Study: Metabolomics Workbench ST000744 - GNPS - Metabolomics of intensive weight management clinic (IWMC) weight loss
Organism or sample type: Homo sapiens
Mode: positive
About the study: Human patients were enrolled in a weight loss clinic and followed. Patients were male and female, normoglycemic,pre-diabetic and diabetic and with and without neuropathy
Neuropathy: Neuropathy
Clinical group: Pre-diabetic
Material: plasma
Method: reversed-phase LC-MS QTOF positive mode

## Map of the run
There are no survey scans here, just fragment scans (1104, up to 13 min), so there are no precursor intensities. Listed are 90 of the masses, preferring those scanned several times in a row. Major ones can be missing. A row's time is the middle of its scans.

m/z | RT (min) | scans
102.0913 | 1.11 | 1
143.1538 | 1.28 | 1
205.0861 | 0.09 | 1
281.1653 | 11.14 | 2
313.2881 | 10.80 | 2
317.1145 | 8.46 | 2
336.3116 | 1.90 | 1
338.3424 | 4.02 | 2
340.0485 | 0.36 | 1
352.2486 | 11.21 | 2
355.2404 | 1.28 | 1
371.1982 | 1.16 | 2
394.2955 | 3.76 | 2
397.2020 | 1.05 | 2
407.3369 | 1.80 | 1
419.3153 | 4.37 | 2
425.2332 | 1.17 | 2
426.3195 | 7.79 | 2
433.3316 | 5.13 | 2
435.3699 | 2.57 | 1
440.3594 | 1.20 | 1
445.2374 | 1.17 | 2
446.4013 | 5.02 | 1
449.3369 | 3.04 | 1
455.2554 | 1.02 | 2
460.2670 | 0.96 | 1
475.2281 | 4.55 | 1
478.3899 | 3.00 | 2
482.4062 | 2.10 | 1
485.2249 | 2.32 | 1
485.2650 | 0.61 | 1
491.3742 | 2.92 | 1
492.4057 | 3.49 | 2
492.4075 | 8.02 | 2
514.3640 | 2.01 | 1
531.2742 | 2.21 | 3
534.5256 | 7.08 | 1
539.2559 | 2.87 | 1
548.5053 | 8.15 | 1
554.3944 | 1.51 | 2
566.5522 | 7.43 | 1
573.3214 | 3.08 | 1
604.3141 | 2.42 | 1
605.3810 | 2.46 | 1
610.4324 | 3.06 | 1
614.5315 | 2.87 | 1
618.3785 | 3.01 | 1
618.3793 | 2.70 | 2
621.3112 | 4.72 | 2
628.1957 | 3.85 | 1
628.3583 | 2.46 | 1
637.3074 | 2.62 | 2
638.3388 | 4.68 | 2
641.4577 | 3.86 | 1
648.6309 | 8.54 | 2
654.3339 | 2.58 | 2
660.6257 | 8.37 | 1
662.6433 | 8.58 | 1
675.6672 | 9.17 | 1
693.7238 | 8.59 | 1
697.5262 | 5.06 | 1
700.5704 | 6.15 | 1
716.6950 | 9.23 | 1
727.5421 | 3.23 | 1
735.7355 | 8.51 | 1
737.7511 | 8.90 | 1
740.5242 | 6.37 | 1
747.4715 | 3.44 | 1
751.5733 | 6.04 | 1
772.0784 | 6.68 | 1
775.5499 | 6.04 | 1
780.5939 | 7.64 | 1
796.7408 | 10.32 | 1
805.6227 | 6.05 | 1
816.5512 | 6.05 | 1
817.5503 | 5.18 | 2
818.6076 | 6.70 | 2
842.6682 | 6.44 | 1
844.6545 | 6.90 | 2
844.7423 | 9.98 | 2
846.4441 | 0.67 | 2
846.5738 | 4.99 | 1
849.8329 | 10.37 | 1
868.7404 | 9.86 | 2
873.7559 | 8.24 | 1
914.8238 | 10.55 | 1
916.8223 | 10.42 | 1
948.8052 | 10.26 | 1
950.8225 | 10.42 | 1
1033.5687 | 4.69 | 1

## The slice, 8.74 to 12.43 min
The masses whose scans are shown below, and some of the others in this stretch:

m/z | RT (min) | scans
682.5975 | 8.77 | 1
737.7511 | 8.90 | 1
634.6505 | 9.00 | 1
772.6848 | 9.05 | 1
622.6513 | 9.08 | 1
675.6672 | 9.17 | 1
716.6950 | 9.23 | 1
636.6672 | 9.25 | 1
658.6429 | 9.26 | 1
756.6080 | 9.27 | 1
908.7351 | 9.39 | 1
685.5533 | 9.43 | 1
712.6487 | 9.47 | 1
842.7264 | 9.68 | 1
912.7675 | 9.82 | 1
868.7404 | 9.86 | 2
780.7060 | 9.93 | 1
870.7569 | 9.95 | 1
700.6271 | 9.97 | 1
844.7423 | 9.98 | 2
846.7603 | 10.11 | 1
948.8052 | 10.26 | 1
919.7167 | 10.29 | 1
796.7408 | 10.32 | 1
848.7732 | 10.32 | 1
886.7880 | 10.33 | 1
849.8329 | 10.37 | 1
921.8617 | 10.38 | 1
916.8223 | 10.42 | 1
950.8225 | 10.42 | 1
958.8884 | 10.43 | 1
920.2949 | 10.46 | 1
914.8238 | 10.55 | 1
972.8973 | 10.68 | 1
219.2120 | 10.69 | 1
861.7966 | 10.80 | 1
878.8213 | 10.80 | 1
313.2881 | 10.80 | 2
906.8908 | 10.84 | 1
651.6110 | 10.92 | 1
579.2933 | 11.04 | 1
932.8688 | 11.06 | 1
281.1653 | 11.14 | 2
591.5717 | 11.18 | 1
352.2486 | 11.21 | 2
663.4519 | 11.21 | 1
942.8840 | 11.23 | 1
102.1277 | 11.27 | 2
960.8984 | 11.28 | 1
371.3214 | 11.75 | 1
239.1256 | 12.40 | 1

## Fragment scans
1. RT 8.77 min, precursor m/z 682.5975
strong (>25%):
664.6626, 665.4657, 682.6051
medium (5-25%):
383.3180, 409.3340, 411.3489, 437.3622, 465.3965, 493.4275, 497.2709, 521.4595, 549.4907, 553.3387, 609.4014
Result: Lipid: TG 38:1 (C41H76O6, [M+NH4]+).
Assigned peaks:
  411.3489: C25H47O4+
  437.3622: C27H49O4+
  493.4275: C31H57O4+
  549.4907: C38H63NO+•
  682.6051: C41H80NO6+ precursor

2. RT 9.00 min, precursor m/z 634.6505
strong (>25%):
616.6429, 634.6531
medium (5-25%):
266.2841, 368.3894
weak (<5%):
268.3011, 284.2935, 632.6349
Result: Ion formula C42H84NO2+; adduct and structure open. Estimated probability 1.00.
Assigned peaks:
  266.2841: C18H36N+
  284.2935: C18H38NO+
  368.3894: C24H50NO+
  634.6531: C42H84NO2+ precursor

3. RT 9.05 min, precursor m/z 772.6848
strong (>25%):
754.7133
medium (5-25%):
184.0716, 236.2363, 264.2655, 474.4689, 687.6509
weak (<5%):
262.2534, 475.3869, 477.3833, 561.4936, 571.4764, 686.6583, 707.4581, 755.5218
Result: Ion formula probably C49H90NO5+.

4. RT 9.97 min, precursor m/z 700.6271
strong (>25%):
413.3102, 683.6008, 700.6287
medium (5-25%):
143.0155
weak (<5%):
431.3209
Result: [M+NH4]+ of C42H82O4S; a weak lead is octadecyl 3-(3-octadecoxy-3-oxopropyl)sulfanylpropanoate, CCCCCCCCCCCCCCCCCCOC(=O)CCSCCC(=O)OCCCCCCCCCCCCCCCCCC or something close to it. Estimated probability 0.52.
Assigned peaks:
  143.0155: C6H7O2S+
  683.6008: C42H83O4S+ loss of NH3
  700.6287: C42H86NO4S+ precursor

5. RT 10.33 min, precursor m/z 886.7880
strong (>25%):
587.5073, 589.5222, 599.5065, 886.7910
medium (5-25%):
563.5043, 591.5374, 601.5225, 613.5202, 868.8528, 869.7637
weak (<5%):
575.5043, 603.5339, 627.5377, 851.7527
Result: Ion formula C56H104NO6+; adduct and structure open.

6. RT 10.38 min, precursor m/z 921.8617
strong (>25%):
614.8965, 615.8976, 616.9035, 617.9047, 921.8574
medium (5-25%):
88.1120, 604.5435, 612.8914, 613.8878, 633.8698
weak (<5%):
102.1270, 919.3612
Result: Ion formula probably C57H113N2O6+. Another ion of the same compound would help confirm this.

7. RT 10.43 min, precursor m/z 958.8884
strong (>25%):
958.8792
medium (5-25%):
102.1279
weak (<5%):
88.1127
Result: Ion formula probably C61H116NO6+. Estimated probability 0.59.

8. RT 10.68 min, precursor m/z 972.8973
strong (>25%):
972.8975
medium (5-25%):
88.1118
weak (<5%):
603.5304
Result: Ion formula probably C62H118NO6+. This scan alone may not settle the call. Estimated probability 0.73.
Assigned peaks:
  603.5304: C39H71O4+
  972.8975: C62H118NO6+ precursor

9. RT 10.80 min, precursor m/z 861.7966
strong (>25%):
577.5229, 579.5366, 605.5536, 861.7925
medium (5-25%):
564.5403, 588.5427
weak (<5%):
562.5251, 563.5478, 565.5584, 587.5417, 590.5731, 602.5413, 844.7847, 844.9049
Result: Ion formula C55H105O6+; adduct and structure open. This scan alone may not settle the call.

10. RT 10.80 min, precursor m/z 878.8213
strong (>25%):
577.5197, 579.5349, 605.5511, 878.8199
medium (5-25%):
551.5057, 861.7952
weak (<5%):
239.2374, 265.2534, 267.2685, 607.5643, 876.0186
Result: [M+NH4]+ of TG 52:1, C55H104O6 (rule-based lipid annotation).
Assigned peaks:
  551.5057: C35H67O4+
  577.5197: C37H69O4+
  579.5349: C37H71O4+
  605.5511: C39H73O4+
  607.5643: C39H75O4+
  878.8199: C55H108NO6+ precursor

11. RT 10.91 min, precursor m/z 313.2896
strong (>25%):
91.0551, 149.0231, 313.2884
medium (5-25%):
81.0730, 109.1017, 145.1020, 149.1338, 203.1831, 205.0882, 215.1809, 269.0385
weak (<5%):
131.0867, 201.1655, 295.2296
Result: Fragments with one fitting formula: 145.1020 C11H13+, 109.1017 C8H13+, 91.0551 C7H7+. Formula: undetermined. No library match.

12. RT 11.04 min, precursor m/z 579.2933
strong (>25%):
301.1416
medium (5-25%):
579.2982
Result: Ion formula probably C32H44NaO8+. This scan alone may not settle the call. Estimated probability 0.80.

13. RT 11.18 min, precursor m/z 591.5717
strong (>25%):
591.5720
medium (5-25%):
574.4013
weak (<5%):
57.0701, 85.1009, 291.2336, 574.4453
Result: Fragments with one fitting formula: 85.1009 C6H13+, 57.0701 C4H9+. Formula: undetermined. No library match.

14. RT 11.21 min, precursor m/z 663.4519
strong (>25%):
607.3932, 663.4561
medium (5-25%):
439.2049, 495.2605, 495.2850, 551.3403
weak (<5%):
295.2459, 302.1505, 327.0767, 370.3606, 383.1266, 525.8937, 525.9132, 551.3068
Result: Ion formula probably C42H64O4P+.

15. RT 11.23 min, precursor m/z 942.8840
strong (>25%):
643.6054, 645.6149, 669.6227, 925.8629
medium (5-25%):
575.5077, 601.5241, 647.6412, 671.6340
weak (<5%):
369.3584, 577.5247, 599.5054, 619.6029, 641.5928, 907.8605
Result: Ion formula probably C61H116NO5+. Estimated probability 0.58.
Assigned peaks:
  643.6054: C43H79O3+
  645.6149: C43H81O3+
  671.6340: C45H83O3+
  925.8629: C61H113O5+ loss of NH3

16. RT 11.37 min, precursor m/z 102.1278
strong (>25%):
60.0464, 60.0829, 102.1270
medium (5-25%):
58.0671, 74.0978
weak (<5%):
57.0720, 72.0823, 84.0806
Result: Ion formula probably C6H16N+. Some main peaks are unassigned, so the spectrum may be mixed.

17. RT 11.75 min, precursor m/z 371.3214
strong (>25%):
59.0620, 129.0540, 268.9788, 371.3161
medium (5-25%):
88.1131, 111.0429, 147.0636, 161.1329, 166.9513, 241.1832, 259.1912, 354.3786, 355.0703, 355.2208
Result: Fragments with one fitting formula: 161.1329 C12H17+. Formula: undetermined. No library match.

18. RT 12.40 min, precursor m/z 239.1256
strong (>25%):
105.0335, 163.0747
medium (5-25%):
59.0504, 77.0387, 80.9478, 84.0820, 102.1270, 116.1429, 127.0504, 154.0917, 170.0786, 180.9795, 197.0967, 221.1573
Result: Fragments with one fitting formula: 102.1270 C6H16N+. Formula: undetermined. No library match.

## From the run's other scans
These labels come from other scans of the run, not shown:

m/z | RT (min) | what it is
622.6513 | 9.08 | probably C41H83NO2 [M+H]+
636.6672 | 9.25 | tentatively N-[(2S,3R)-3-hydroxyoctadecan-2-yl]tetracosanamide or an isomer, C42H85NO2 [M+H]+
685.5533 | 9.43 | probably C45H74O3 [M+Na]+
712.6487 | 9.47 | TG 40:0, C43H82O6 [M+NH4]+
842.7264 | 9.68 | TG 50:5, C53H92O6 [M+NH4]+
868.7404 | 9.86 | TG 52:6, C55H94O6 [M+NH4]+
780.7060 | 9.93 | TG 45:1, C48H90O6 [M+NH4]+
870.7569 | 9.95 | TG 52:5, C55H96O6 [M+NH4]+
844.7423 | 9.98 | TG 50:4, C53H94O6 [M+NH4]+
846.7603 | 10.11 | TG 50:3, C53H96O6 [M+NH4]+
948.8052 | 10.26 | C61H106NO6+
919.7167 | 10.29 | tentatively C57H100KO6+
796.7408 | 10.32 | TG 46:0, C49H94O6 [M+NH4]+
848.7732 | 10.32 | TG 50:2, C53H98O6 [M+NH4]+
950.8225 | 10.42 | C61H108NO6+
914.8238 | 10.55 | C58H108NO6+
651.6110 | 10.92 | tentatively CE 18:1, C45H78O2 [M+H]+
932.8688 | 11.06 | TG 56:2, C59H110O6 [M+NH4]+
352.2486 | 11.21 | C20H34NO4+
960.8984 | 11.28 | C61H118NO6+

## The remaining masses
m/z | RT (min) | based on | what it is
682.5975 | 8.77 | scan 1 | TG 38:1, C41H76O6 [M+NH4]+
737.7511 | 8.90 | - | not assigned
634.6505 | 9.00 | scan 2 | C42H84NO2+
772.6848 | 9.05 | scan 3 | tentatively C49H90NO5+
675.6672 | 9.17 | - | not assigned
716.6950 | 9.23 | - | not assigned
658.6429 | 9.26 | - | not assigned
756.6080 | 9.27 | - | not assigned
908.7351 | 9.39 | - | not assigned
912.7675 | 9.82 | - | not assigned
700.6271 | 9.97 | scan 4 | tentatively octadecyl 3-(3-octadecoxy-3-oxopropyl)sulfanylpropanoate or an isomer, C42H82O4S [M+NH4]+, usually a lab contaminant
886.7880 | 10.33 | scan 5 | probably C56H104NO6+
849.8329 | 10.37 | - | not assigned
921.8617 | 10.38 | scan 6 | tentatively C57H113N2O6+
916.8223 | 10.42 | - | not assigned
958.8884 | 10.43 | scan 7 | tentatively C61H116NO6+
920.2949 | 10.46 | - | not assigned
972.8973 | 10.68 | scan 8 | tentatively C62H118NO6+
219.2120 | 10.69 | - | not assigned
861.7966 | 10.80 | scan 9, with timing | probably [M+H]+ of the molecule that gives 878.8213 (TG 52:1)
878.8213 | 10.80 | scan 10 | TG 52:1, C55H104O6 [M+NH4]+
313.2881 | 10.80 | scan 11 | not assigned
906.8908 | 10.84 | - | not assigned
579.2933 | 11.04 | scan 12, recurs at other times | tentatively C32H44NaO8+ (perhaps background, or a peak's tail)
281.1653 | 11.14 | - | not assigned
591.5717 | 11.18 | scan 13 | not assigned
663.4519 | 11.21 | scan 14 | tentatively C42H64O4P+
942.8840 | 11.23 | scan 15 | tentatively C61H116NO5+
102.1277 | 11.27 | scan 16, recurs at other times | tentatively C6H16N+ (the spectrum may be mixed) (perhaps background, or a peak's tail)
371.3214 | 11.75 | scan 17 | not assigned
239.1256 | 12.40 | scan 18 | not assigned

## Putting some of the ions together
- At 10.80 min, 2 masses probably come from one molecule, TG 52:1 (C55H104O6): 878.8213 [M+NH4]+ and 861.7966 [M+H]+.